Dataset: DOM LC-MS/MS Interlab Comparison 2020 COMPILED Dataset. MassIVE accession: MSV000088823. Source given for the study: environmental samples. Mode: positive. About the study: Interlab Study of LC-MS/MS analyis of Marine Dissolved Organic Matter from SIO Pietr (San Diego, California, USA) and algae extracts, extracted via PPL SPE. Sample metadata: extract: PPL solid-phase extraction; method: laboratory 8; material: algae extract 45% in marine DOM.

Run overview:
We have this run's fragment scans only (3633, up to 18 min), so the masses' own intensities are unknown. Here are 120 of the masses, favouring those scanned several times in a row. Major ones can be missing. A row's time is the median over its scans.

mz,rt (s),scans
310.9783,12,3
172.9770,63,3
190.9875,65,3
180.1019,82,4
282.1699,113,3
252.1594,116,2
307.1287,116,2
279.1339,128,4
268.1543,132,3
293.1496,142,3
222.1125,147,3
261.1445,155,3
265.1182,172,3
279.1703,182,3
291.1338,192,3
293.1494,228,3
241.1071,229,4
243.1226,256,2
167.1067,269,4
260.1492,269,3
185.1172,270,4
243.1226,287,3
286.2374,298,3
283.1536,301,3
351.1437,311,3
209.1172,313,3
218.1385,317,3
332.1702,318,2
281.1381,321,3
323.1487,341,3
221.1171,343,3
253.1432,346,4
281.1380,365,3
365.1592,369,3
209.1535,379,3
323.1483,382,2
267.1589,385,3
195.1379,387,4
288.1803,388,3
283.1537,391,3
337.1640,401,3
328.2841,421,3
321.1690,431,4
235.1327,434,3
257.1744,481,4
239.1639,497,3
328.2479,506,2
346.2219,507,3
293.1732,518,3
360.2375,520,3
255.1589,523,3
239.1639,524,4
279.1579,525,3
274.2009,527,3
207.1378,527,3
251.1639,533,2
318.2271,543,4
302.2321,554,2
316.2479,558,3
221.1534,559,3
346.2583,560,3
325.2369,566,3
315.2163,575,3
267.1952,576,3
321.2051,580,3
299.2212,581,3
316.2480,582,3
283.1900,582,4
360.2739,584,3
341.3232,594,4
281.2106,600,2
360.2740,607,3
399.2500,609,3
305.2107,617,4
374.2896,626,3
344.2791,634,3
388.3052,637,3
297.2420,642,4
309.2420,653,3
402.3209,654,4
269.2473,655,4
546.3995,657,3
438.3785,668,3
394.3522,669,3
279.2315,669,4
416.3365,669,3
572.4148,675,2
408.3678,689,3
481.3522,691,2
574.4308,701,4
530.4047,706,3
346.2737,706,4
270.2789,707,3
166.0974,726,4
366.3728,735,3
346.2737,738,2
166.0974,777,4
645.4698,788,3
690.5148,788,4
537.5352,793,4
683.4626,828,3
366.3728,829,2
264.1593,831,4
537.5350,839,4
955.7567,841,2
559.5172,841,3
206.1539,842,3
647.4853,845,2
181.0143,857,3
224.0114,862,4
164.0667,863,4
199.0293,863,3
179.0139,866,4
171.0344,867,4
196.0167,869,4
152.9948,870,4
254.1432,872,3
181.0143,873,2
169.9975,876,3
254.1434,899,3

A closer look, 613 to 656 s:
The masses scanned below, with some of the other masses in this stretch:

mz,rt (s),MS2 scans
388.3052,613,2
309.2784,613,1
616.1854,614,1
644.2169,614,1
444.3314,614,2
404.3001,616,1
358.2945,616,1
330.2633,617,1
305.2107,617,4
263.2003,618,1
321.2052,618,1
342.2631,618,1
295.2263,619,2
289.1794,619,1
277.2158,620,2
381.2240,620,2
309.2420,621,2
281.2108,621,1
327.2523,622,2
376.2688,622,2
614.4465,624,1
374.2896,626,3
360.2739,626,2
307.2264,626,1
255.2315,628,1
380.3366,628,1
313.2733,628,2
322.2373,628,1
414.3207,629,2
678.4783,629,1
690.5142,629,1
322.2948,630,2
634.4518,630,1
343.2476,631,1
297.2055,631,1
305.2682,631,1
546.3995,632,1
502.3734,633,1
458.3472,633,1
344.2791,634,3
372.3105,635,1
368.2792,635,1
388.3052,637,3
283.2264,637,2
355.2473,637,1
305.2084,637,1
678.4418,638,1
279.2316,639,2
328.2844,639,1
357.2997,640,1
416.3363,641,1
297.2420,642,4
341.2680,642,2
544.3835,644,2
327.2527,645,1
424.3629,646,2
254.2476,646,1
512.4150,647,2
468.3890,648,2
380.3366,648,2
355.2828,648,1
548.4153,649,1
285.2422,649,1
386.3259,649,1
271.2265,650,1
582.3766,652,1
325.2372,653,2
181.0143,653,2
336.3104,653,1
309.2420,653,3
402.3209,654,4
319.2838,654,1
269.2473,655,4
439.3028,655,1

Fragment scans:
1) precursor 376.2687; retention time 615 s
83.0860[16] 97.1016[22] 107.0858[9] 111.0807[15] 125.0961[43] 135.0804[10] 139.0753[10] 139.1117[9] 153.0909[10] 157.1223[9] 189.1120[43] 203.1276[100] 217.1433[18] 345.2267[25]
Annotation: Likely formula C19H34O6 ([M+NH4]+, ion C19H38NO6+). (p = 0.88).
Fragment ions: 345.2267: C18H33O6+ loss of CH5N | 217.1433: C11H21O4+ | 203.1276: C10H19O4+ | 189.1120: C9H17O4+ | 157.1223: C9H17O2+ | 153.0909: C9H13O2+ | 139.1117: C9H15O+ | 139.0753: C8H11O2+ | 135.0804: C9H11O+ | 125.0961: C8H13O+ | 111.0807: C7H11O+ | 107.0858: C8H11+ | 97.1016: C7H13+ | 83.0860: C6H11+

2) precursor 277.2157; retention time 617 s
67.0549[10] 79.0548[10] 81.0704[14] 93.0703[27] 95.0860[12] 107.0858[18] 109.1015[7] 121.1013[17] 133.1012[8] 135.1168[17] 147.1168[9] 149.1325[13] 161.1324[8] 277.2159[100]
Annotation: Composition C18H29O2+; not identified further. Possibly formed in the source. (p = 1.00).
Fragment ions: 277.2159: C18H29O2+ precursor | 161.1324: C12H17+ | 149.1325: C11H17+ | 147.1168: C11H15+ | 135.1168: C10H15+ | 133.1012: C10H13+ | 121.1013: C9H13+ | 109.1015: C8H13+ | 107.0858: C8H11+ | 95.0860: C7H11+ | 93.0703: C7H9+ | 81.0704: C6H9+ | 79.0548: C6H7+ | 67.0549: C5H7+

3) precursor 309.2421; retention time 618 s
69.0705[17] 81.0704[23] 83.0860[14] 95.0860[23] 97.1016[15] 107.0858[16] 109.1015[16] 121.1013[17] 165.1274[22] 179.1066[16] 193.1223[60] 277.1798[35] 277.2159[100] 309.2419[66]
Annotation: Composition C19H33O3+; not identified further. (p = 1.00).
Fragment ions: 309.2419: C19H33O3+ precursor | 277.2159: C18H29O2+ loss of CH4O | 193.1223: C12H17O2+ | 179.1066: C11H15O2+ | 165.1274: C11H17O+ | 121.1013: C9H13+ | 109.1015: C8H13+ | 107.0858: C8H11+ | 97.1016: C7H13+ | 95.0860: C7H11+ | 83.0860: C6H11+ | 81.0704: C6H9+ | 69.0705: C5H9+

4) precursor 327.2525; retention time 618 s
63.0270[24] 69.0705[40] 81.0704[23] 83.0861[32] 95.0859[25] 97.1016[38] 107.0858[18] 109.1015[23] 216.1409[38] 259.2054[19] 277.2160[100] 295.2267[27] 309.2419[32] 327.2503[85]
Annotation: Composition C19H35O4+; not identified further. (p = 1.00).
Fragment ions: 327.2503: C19H35O4+ precursor | 309.2419: C19H33O3+ loss of H2O | 295.2267: C18H31O3+ loss of CH4O | 277.2160: C18H29O2+ | 259.2054: C18H27O+ | 109.1015: C8H13+ | 107.0858: C8H11+ | 97.1016: C7H13+ | 95.0859: C7H11+ | 83.0861: C6H11+ | 81.0704: C6H9+ | 69.0705: C5H9+

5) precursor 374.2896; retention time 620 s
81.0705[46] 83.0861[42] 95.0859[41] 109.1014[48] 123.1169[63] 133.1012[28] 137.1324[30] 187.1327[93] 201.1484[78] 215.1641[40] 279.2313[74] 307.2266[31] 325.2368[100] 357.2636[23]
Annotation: Composition C20H40NO5+; not identified further. (p = 1.00).
Fragment ions: 357.2636: C20H37O5+ loss of NH3 | 325.2368: C19H33O4+ | 307.2266: C19H31O3+ | 279.2313: C18H31O2+ | 215.1641: C12H23O3+ | 201.1484: C11H21O3+ | 187.1327: C10H19O3+ | 137.1324: C10H17+ | 133.1012: C10H13+ | 123.1169: C9H15+ | 109.1014: C8H13+ | 95.0859: C7H11+ | 83.0861: C6H11+ | 81.0705: C6H9+

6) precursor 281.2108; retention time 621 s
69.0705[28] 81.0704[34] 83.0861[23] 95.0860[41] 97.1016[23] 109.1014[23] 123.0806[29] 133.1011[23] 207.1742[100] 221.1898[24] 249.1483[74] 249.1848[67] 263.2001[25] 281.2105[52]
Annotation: Composition C17H29O3+; not identified further. (p = 1.00).
Fragment ions: 281.2105: C17H29O3+ precursor | 263.2001: C17H27O2+ loss of H2O | 249.1848: C16H25O2+ loss of CH4O | 221.1898: C15H25O+ loss of C2H4O2 | 207.1742: C14H23O+ loss of C3H6O2 | 133.1011: C10H13+ | 123.0806: C8H11O+ | 109.1014: C8H13+ | 97.1016: C7H13+ | 95.0860: C7H11+ | 83.0861: C6H11+ | 81.0704: C6H9+ | 69.0705: C5H9+

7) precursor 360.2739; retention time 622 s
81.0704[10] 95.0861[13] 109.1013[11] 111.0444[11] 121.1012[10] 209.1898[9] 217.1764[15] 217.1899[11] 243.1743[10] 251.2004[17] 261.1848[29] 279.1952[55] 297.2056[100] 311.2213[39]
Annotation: Likely formula C19H34O5 ([M+NH4]+, ion C19H38NO5+). (p = 0.95).
Fragment ions: 311.2213: C18H31O4+ | 297.2056: C17H29O4+ | 279.1952: C17H27O3+ | 261.1848: C17H25O2+ | 251.2004: C16H27O2+ | 243.1743: C17H23O+ | 209.1898: C14H25O+ | 121.1012: C9H13+ | 111.0444: C6H7O2+ | 109.1013: C8H13+ | 95.0861: C7H11+ | 81.0704: C6H9+

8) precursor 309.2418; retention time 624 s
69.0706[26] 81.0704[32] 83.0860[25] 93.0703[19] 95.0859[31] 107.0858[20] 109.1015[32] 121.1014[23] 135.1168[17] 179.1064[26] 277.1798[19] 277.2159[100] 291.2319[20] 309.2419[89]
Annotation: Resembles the [M+H-H2O]+ spectrum of FA 18:1;O methyl ester (m/z 295.2632); the precursor differs by +O -H2. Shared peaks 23, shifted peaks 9. Ion formula C19H33O3+. The scaffold is a hypothesis.
Fragment ions: 309.2419: C19H33O3+ precursor | 277.2159: C18H29O2+ loss of CH4O | 179.1064: C11H15O2+ | 135.1168: C10H15+ | 121.1014: C9H13+ | 109.1015: C8H13+ | 107.0858: C8H11+ | 95.0859: C7H11+ | 93.0703: C7H9+ | 83.0860: C6H11+ | 81.0704: C6H9+ | 69.0706: C5H9+

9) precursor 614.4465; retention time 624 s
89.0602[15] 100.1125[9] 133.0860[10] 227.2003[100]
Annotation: [M+NH4]+ of C30H60O11; probably CCCCCCCCCCCC(=O)OCCOCCOCCOCCOCCOCCOCCOCCOCCO or a near isomer. (p = 0.70).
Fragment ions: 227.2003: C14H27O2+ | 133.0860: C6H13O3+ | 89.0602: C4H9O2+

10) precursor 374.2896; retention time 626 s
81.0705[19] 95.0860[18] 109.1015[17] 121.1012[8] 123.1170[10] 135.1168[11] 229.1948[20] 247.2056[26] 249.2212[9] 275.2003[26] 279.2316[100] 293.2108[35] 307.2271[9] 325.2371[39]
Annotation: Composition C20H40NO5+; not identified further. (p = 1.00).
Fragment ions: 325.2371: C19H33O4+ | 307.2271: C19H31O3+ | 293.2108: C18H29O3+ | 279.2316: C18H31O2+ | 275.2003: C18H27O2+ | 249.2212: C17H29O+ | 247.2056: C17H27O+ | 229.1948: C17H25+ | 135.1168: C10H15+ | 123.1170: C9H15+ | 121.1012: C9H13+ | 109.1015: C8H13+ | 95.0860: C7H11+ | 81.0705: C6H9+

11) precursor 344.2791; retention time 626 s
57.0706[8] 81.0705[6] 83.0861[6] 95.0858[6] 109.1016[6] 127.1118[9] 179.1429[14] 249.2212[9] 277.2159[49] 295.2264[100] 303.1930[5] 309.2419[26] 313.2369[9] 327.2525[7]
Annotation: Composition C19H38NO4+; not identified further. (p = 1.00).
Fragment ions: 327.2525: C19H35O4+ loss of NH3 | 313.2369: C18H33O4+ loss of CH5N | 309.2419: C19H33O3+ loss of H2O + NH3 | 295.2264: C18H31O3+ | 277.2159: C18H29O2+ | 249.2212: C17H29O+ | 179.1429: C12H19O+ | 127.1118: C8H15O+ | 109.1016: C8H13+ | 95.0858: C7H11+ | 83.0861: C6H11+ | 81.0705: C6H9+ | 57.0706: C4H9+

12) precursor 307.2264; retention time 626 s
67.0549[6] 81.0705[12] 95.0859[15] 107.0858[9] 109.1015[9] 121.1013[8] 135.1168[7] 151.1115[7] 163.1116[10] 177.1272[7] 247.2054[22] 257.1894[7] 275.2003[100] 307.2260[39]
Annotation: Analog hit: FA 18:2;O3 | [M+H-2H2O]+ | delta +14.0157 | +CH2. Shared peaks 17, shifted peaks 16. That gives C19H31O3+. Probably one more CH2 (methylated form or homolog); the site is not known. Treat the relationship as a lead only.
Fragment ions: 307.2260: C19H31O3+ precursor | 275.2003: C18H27O2+ loss of CH4O | 257.1894: C18H25O+ | 247.2054: C17H27O+ loss of C2H4O2 | 177.1272: C12H17O+ | 163.1116: C11H15O+ | 151.1115: C10H15O+ | 135.1168: C10H15+ | 121.1013: C9H13+ | 109.1015: C8H13+ | 107.0858: C8H11+ | 95.0859: C7H11+ | 81.0705: C6H9+ | 67.0549: C5H7+

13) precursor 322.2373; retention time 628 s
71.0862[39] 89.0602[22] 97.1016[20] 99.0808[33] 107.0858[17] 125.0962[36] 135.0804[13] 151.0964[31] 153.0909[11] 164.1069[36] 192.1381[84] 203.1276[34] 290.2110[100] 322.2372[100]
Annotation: Likely formula C19H31NO3 ([M+H]+, ion C19H32NO3+). (p = 0.98).
Fragment ions: 322.2372: C19H32NO3+ precursor | 290.2110: C18H28NO2+ loss of CH4O | 192.1381: C12H18NO+ | 164.1069: C10H14NO+ | 153.0909: C9H13O2+ | 135.0804: C9H11O+ | 125.0962: C8H13O+ | 107.0858: C8H11+ | 99.0808: C6H11O+ | 97.1016: C7H13+ | 71.0862: C5H11+

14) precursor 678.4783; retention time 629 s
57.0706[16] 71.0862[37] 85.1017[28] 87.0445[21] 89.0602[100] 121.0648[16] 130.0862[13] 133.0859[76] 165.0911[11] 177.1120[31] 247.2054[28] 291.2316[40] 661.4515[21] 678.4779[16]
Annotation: Composition C35H68NO11+; not identified further. (p = 0.99).
Fragment ions: 678.4779: C35H68NO11+ precursor | 661.4515: C35H65O11+ loss of NH3 | 291.2316: C19H31O2+ | 247.2054: C17H27O+ | 177.1120: C8H17O4+ | 165.0911: C10H13O2+ | 133.0859: C6H13O3+ | 121.0648: C8H9O+ | 89.0602: C4H9O2+ | 87.0445: C4H7O2+ | 85.1017: C6H13+ | 71.0862: C5H11+ | 57.0706: C4H9+

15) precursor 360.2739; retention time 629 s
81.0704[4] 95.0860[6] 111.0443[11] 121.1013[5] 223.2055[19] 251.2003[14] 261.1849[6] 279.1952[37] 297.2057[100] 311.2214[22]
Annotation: Likely formula C19H34O5 ([M+NH4]+, ion C19H38NO5+). (p = 0.96).
Fragment ions: 311.2214: C18H31O4+ | 297.2057: C17H29O4+ | 279.1952: C17H27O3+ | 261.1849: C17H25O2+ | 251.2003: C16H27O2+ | 223.2055: C15H27O+ | 121.1013: C9H13+ | 111.0443: C6H7O2+ | 95.0860: C7H11+ | 81.0704: C6H9+

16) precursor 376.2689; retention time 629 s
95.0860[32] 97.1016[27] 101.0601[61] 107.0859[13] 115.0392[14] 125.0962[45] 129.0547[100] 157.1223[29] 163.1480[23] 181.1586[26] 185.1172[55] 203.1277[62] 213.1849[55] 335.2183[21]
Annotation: Likely formula C19H34O6 ([M+NH4]+, ion C19H38NO6+). (p = 0.89).
Fragment ions: 213.1849: C13H25O2+ | 203.1277: C10H19O4+ | 185.1172: C10H17O3+ | 181.1586: C12H21O+ | 163.1480: C12H19+ | 157.1223: C9H17O2+ | 129.0547: C6H9O3+ | 125.0962: C8H13O+ | 115.0392: C5H7O3+ | 107.0859: C8H11+ | 101.0601: C5H9O2+ | 97.1016: C7H13+ | 95.0860: C7H11+

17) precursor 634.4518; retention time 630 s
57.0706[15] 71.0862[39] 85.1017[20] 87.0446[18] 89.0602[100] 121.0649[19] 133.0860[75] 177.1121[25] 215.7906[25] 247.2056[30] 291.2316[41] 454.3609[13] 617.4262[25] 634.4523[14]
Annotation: Composition C33H64NO10+; not identified further. (p = 1.00).
Fragment ions: 634.4523: C33H64NO10+ precursor | 617.4262: C33H61O10+ loss of NH3 | 291.2316: C19H31O2+ | 247.2056: C17H27O+ | 177.1121: C8H17O4+ | 133.0860: C6H13O3+ | 121.0649: C8H9O+ | 89.0602: C4H9O2+ | 87.0446: C4H7O2+ | 85.1017: C6H13+ | 71.0862: C5H11+ | 57.0706: C4H9+

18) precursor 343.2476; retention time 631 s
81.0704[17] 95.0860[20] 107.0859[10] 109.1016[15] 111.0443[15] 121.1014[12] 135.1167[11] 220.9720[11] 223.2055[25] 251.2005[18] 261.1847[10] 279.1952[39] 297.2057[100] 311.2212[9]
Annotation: Appears at about the same time as scan 7, and together they fit one molecule, C19H34O5, as [M+NH4]+ there and [M+H]+ here. The ion is then C19H35O5+.
Fragment ions: 311.2212: C18H31O4+ loss of CH4O | 297.2057: C17H29O4+ loss of C2H6O | 279.1952: C17H27O3+ | 261.1847: C17H25O2+ | 251.2005: C16H27O2+ loss of C3H8O3 | 223.2055: C15H27O+ | 135.1167: C10H15+ | 121.1014: C9H13+ | 111.0443: C6H7O2+ | 109.1016: C8H13+ | 107.0859: C8H11+ | 95.0860: C7H11+ | 81.0704: C6H9+

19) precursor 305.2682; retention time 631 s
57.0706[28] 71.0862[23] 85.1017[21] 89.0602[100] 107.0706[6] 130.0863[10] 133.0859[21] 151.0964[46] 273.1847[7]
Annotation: Tentatively 2-[2-(2-undecoxyethoxy)ethoxy]ethanol, CCCCCCCCCCCOCCOCCOCCO or a related isomer (C17H36O4, [M+H]+). (p = 0.70).
Fragment ions: 151.0964: C6H15O4+ | 107.0706: C4H11O3+ | 85.1017: C6H13+ | 71.0862: C5H11+ | 57.0706: C4H9+

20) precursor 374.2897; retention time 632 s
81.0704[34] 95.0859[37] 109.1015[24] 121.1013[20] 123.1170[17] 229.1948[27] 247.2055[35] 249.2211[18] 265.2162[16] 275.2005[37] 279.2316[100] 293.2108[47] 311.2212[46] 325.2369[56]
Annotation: Composition C20H40NO5+; not identified further. (p = 1.00).
Fragment ions: 325.2369: C19H33O4+ | 311.2212: C18H31O4+ | 293.2108: C18H29O3+ | 279.2316: C18H31O2+ | 275.2005: C18H27O2+ | 265.2162: C17H29O2+ | 249.2211: C17H29O+ | 247.2055: C17H27O+ | 229.1948: C17H25+ | 123.1170: C9H15+ | 121.1013: C9H13+ | 109.1015: C8H13+ | 95.0859: C7H11+ | 81.0704: C6H9+

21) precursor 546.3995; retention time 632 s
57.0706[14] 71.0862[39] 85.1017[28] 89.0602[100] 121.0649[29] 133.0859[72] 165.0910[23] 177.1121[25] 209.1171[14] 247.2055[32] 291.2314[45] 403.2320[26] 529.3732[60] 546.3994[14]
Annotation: Composition C29H56NO8+; not identified further. (p = 1.00). Class: Benzene and substituted derivatives.
Fragment ions: 546.3994: C29H56NO8+ precursor | 529.3732: C29H53O8+ loss of NH3 | 403.2320: C20H35O8+ | 291.2314: C19H31O2+ | 247.2055: C17H27O+ | 209.1171: C12H17O3+ | 165.0910: C10H13O2+ | 121.0649: C8H9O+ | 85.1017: C6H13+ | 71.0862: C5H11+ | 57.0706: C4H9+

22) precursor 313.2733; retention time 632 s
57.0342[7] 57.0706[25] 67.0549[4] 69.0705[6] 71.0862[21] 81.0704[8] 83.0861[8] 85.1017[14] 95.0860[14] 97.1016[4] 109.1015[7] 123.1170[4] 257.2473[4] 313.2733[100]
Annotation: Composition C19H37O3+; not identified further. (p = 1.00). Class: Glycerolipids.
Fragment ions: 313.2733: C19H37O3+ precursor | 257.2473: C16H33O2+ loss of C3H4O | 123.1170: C9H15+ | 109.1015: C8H13+ | 97.1016: C7H13+ | 95.0860: C7H11+ | 85.1017: C6H13+ | 83.0861: C6H11+ | 81.0704: C6H9+ | 71.0862: C5H11+ | 69.0705: C5H9+ | 67.0549: C5H7+ | 57.0706: C4H9+ | 57.0342: C3H5O+

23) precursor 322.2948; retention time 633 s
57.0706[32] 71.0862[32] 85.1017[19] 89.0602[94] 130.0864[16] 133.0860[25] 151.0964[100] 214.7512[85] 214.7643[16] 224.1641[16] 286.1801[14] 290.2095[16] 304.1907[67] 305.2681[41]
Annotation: Elutes with scan 19, and together they fit one molecule, C17H36O4, as [M+H]+ there and [M+NH4]+ here. So this ion is probably C17H40NO4+.
Ranked candidates for C17H36O4 [M+NH4]+: 2-[2-(2-undecoxyethoxy)ethoxy]ethanol, CCCCCCCCCCCOCCOCCOCCO 47% | 2-[2-[2-(8-methyldecoxy)ethoxy]ethoxy]ethanol, CCC(C)CCCCCCCOCCOCCOCCO 3% | 2-[2-[2-(9-methyldecoxy)ethoxy]ethoxy]ethanol, CC(C)CCCCCCCCOCCOCCOCCO 3% | not listed 47%
Fragment ions: 305.2681: C17H37O4+ loss of NH3 | 151.0964: C6H15O4+ | 85.1017: C6H13+ | 71.0862: C5H11+ | 57.0706: C4H9+

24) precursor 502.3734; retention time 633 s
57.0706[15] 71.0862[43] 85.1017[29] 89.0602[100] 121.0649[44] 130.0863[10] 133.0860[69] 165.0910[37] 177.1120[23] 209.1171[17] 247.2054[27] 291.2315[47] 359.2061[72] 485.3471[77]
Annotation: Composition C27H52NO7+; not identified further. (p = 1.00).
Fragment ions: 485.3471: C27H49O7+ loss of NH3 | 359.2061: C18H31O7+ | 247.2054: C17H27O+ | 209.1171: C12H17O3+ | 165.0910: C10H13O2+ | 121.0649: C8H9O+ | 85.1017: C6H13+ | 71.0862: C5H11+ | 57.0706: C4H9+

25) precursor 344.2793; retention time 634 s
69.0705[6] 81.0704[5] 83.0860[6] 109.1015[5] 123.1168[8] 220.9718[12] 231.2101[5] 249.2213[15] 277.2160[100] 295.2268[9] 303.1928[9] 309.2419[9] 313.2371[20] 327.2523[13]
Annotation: Composition C19H38NO4+; not identified further. (p = 1.00).
Fragment ions: 327.2523: C19H35O4+ loss of NH3 | 313.2371: C18H33O4+ loss of CH5N | 309.2419: C19H33O3+ loss of H2O + NH3 | 295.2268: C18H31O3+ | 277.2160: C18H29O2+ | 249.2213: C17H29O+ | 123.1168: C9H15+ | 109.1015: C8H13+ | 83.0860: C6H11+ | 81.0704: C6H9+ | 69.0705: C5H9+

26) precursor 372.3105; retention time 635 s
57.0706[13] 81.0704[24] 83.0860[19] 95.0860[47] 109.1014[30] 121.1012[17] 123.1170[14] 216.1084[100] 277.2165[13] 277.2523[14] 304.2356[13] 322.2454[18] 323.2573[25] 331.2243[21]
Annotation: Likely formula C21H38O4 ([M+NH4]+, ion C21H42NO4+). (p = 0.92).
Fragment ions: 277.2523: C19H33O+ | 277.2165: C18H29O2+ | 123.1170: C9H15+ | 121.1012: C9H13+ | 109.1014: C8H13+ | 95.0860: C7H11+ | 83.0860: C6H11+ | 81.0704: C6H9+ | 57.0706: C4H9+

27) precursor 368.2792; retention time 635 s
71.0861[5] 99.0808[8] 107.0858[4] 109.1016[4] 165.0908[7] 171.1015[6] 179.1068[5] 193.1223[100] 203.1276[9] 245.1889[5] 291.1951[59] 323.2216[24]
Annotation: Tentative composition C21H38NO4+. (p = 0.64).
Fragment ions: 323.2216: C19H31O4+ loss of C2H7N | 291.1951: C18H27O3+ | 203.1276: C10H19O4+ | 193.1223: C12H17O2+ | 179.1068: C11H15O2+ | 171.1015: C9H15O3+ | 165.0908: C10H13O2+ | 109.1016: C8H13+ | 107.0858: C8H11+ | 99.0808: C6H11O+ | 71.0861: C5H11+

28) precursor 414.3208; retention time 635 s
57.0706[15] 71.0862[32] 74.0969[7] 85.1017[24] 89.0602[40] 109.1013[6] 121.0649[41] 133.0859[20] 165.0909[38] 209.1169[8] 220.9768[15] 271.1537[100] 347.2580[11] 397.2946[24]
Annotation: Composition C23H44NO5+; not identified further. (p = 1.00).
Fragment ions: 397.2946: C23H41O5+ loss of NH3 | 347.2580: C22H35O3+ | 271.1537: C14H23O5+ | 209.1169: C12H17O3+ | 165.0909: C10H13O2+ | 121.0649: C8H9O+ | 109.1013: C8H13+ | 85.1017: C6H13+ | 71.0862: C5H11+ | 57.0706: C4H9+

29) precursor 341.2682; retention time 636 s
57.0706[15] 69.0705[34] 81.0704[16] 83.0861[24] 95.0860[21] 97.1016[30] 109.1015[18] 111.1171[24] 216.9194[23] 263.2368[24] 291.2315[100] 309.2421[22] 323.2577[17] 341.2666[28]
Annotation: Likely formula C20H36O4 ([M+H]+, ion C20H37O4+). (p = 0.83).
Fragment ions: 341.2666: C20H37O4+ precursor | 323.2577: C20H35O3+ loss of H2O | 309.2421: C19H33O3+ loss of CH4O | 291.2315: C19H31O2+ | 263.2368: C18H31O+ loss of C2H6O3 | 111.1171: C8H15+ | 109.1015: C8H13+ | 97.1016: C7H13+ | 95.0860: C7H11+ | 83.0861: C6H11+ | 81.0704: C6H9+ | 69.0705: C5H9+ | 57.0706: C4H9+

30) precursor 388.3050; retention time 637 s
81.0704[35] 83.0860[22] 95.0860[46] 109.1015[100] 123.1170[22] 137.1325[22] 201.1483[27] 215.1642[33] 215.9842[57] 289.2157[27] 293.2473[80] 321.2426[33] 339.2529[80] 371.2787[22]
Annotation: Composition C21H42NO5+; not identified further. (p = 1.00).
Fragment ions: 371.2787: C21H39O5+ loss of NH3 | 339.2529: C20H35O4+ | 321.2426: C20H33O3+ | 293.2473: C19H33O2+ | 289.2157: C19H29O2+ | 215.1642: C12H23O3+ | 201.1483: C11H21O3+ | 137.1325: C10H17+ | 123.1170: C9H15+ | 109.1015: C8H13+ | 95.0860: C7H11+ | 83.0860: C6H11+ | 81.0704: C6H9+

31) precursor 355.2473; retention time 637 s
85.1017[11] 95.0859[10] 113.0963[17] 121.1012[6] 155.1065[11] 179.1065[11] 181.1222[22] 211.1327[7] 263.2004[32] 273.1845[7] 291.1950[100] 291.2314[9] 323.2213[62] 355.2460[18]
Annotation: Likely formula C20H34O5 ([M+H]+, ion C20H35O5+). (p = 0.94).
Fragment ions: 355.2460: C20H35O5+ precursor | 323.2213: C19H31O4+ loss of CH4O | 291.2314: C19H31O2+ loss of CH2O2 + H2O | 291.1950: C18H27O3+ | 273.1845: C18H25O2+ | 263.2004: C17H27O2+ loss of C3H8O3 | 211.1327: C12H19O3+ | 181.1222: C11H17O2+ | 179.1065: C11H15O2+ | 155.1065: C9H15O2+ | 121.1012: C9H13+ | 113.0963: C7H13O+ | 95.0859: C7H11+ | 85.1017: C6H13+

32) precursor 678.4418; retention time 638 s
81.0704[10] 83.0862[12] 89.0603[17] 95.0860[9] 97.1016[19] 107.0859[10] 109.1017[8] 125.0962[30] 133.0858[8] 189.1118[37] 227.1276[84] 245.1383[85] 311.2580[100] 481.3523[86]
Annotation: Likely formula C34H60O12 ([M+NH4]+, ion C34H64NO12+). (p = 0.94).
Fragment ions: 481.3523: C28H49O6+ | 311.2580: C19H35O3+ | 245.1383: C12H21O5+ | 227.1276: C12H19O4+ | 189.1118: C9H17O4+ | 133.0858: C6H13O3+ | 125.0962: C8H13O+ | 109.1017: C8H13+ | 107.0859: C8H11+ | 97.1016: C7H13+ | 95.0860: C7H11+ | 89.0603: C4H9O2+ | 83.0862: C6H11+ | 81.0704: C6H9+

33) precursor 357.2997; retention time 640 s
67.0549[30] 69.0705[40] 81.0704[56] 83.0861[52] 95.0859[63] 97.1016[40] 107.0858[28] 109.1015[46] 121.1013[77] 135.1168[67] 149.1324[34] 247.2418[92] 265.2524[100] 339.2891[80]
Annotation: [M+H]+ of MG 18:1, C21H40O4; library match, given at the level the spectrum supports.
Fragment ions: 339.2891: C21H39O3+ loss of H2O | 265.2524: C18H33O+ loss of C3H8O3 | 247.2418: C18H31+ | 149.1324: C11H17+ | 135.1168: C10H15+ | 121.1013: C9H13+ | 109.1015: C8H13+ | 107.0858: C8H11+ | 97.1016: C7H13+ | 95.0859: C7H11+ | 83.0861: C6H11+ | 81.0704: C6H9+ | 69.0705: C5H9+ | 67.0549: C5H7+

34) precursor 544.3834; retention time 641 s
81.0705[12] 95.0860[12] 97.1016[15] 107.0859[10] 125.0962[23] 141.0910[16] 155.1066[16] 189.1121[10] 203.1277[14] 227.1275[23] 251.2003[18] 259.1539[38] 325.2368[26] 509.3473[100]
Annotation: Likely formula C29H50O8 ([M+NH4]+, ion C29H54NO8+). (p = 0.98).
Fragment ions: 509.3473: C29H49O7+ loss of H2O + NH3 | 325.2368: C19H33O4+ | 259.1539: C13H23O5+ | 251.2003: C16H27O2+ | 227.1275: C12H19O4+ | 203.1277: C10H19O4+ | 189.1121: C9H17O4+ | 155.1066: C9H15O2+ | 141.0910: C8H13O2+ | 125.0962: C8H13O+ | 107.0859: C8H11+ | 97.1016: C7H13+ | 95.0860: C7H11+ | 81.0705: C6H9+

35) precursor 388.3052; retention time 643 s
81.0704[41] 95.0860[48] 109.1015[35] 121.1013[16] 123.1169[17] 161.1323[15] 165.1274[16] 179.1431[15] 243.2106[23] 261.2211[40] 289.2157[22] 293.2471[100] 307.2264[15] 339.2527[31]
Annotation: Composition C21H42NO5+; not identified further. (p = 1.00).
Fragment ions: 339.2527: C20H35O4+ | 307.2264: C19H31O3+ | 293.2471: C19H33O2+ | 289.2157: C19H29O2+ | 261.2211: C18H29O+ | 243.2106: C18H27+ | 179.1431: C12H19O+ | 165.1274: C11H17O+ | 161.1323: C12H17+ | 123.1169: C9H15+ | 121.1013: C9H13+ | 109.1015: C8H13+ | 95.0860: C7H11+ | 81.0704: C6H9+

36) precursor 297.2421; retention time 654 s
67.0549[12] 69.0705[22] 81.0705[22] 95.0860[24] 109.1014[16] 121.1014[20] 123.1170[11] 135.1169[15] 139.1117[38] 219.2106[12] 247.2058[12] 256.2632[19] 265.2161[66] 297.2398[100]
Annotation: Level 3: related to FA 18:1, with +O -H2 (+13.9793 Da). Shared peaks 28, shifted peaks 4. Formula C18H32O3, [M+H]+. Treat the relationship as a lead only.
Fragment ions: 297.2398: C18H33O3+ precursor | 265.2161: C17H29O2+ loss of CH4O | 247.2058: C17H27O+ | 219.2106: C16H27+ loss of C2H6O3 | 139.1117: C9H15O+ | 135.1169: C10H15+ | 123.1170: C9H15+ | 121.1014: C9H13+ | 109.1014: C8H13+ | 95.0860: C7H11+ | 81.0705: C6H9+ | 69.0705: C5H9+ | 67.0549: C5H7+

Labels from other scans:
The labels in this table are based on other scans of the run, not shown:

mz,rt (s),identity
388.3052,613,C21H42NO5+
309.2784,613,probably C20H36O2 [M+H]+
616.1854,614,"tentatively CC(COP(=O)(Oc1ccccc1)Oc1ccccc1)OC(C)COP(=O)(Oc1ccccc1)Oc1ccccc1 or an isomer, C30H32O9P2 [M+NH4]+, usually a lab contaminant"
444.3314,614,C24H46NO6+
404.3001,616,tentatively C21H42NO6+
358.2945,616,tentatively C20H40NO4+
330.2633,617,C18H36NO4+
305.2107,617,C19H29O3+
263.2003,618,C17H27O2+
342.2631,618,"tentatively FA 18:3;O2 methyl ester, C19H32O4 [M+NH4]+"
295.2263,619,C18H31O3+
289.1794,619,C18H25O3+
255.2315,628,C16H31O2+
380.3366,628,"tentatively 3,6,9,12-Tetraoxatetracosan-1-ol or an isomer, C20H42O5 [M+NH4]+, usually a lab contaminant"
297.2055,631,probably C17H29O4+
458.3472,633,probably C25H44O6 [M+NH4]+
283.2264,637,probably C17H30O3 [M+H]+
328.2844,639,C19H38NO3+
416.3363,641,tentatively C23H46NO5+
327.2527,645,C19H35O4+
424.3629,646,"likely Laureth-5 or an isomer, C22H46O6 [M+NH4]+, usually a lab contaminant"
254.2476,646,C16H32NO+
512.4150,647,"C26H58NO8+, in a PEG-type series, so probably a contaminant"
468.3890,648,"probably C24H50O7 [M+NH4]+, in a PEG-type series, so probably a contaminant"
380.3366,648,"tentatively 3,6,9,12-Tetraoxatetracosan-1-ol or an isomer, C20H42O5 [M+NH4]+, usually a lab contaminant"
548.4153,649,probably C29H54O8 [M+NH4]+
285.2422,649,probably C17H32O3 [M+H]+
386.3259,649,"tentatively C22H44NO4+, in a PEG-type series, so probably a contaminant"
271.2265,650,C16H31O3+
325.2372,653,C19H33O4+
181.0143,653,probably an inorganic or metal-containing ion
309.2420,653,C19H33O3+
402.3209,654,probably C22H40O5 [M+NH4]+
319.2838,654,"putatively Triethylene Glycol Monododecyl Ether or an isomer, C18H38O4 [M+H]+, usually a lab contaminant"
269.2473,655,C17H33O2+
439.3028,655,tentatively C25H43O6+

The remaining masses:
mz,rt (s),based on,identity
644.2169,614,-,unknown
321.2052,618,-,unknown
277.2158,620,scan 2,C18H29O2+
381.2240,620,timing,probably [M+Na]+ of the molecule that gives 376.2688 (C19H34O6)
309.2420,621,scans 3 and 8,C19H33O3+
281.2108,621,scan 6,C17H29O3+
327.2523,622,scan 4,C19H35O4+
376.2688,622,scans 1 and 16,probably C19H34O6 [M+NH4]+
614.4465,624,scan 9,"likely CCCCCCCCCCCC(=O)OCCOCCOCCOCCOCCOCCOCCOCCOCCO or an isomer, C30H60O11 [M+NH4]+, usually a lab contaminant"
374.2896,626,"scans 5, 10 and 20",C20H40NO5+
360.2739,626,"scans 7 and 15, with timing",probably [M+NH4]+ of the molecule that gives 343.2476 (C19H34O5)
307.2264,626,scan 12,C19H31O3+
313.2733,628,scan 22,C19H37O3+
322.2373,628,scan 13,probably C19H31NO3 [M+H]+
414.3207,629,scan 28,C23H44NO5+
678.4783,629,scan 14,C35H68NO11+
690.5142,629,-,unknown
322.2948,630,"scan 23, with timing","probably [M+NH4]+ of the molecule that gives 305.2682 (tentatively 2-[2-(2-undecoxyethoxy)ethoxy]ethanol or an isomer), usually a lab contaminant"
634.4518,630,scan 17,C33H64NO10+
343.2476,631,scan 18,probably C19H34O5 [M+H]+
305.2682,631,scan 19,"tentatively 2-[2-(2-undecoxyethoxy)ethoxy]ethanol or an isomer, C17H36O4 [M+H]+, usually a lab contaminant"
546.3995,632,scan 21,C29H56NO8+
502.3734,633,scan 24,C27H52NO7+
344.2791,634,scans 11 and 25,C19H38NO4+
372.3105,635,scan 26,probably C21H38O4 [M+NH4]+
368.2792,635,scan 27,tentatively C21H38NO4+
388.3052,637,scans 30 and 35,C21H42NO5+
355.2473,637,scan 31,probably C20H34O5 [M+H]+
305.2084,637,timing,probably [M+Na]+ of the molecule that gives 283.2264 (C17H30O3)
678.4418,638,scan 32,probably C34H60O12 [M+NH4]+
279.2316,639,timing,probably [M+H-H2O]+ of the molecule that gives 297.2420 (C18H32O3)
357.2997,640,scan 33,"putatively MG 18:1, C21H40O4 [M+H]+"
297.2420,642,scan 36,probably C18H32O3 [M+H]+
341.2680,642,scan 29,probably C20H36O4 [M+H]+
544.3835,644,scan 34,probably C29H50O8 [M+NH4]+
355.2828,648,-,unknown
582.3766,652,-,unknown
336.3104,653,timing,"probably [M+NH4]+ of the molecule that gives 319.2838 (putatively Triethylene Glycol Monododecyl Ether or an isomer), usually a lab contaminant"

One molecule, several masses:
- At 622 s, 2 masses probably come from one molecule, C19H34O6: 376.2688 [M+NH4]+ and 381.2240 [M+Na]+.
- At 631 s, 2 masses probably come from one molecule, C19H34O5: 343.2476 [M+H]+ and 360.2739 [M+NH4]+.
- At 631 s, 2 masses probably come from one molecule, tentatively 2-[2-(2-undecoxyethoxy)ethoxy]ethanol or an isomer (C17H36O4), usually a lab contaminant: 305.2682 [M+H]+ and 322.2948 [M+NH4]+.
- At 637 s, 2 masses probably come from one molecule, C17H30O3: 283.2264 [M+H]+ and 305.2084 [M+Na]+.
- At 642 s, 2 masses probably come from one molecule, C18H32O3: 297.2420 [M+H]+ and 279.2316 [M+H-H2O]+.
- At 654 s, 2 masses probably come from one molecule, putatively Triethylene Glycol Monododecyl Ether or an isomer (C18H38O4), usually a lab contaminant: 319.2838 [M+H]+ and 336.3104 [M+NH4]+.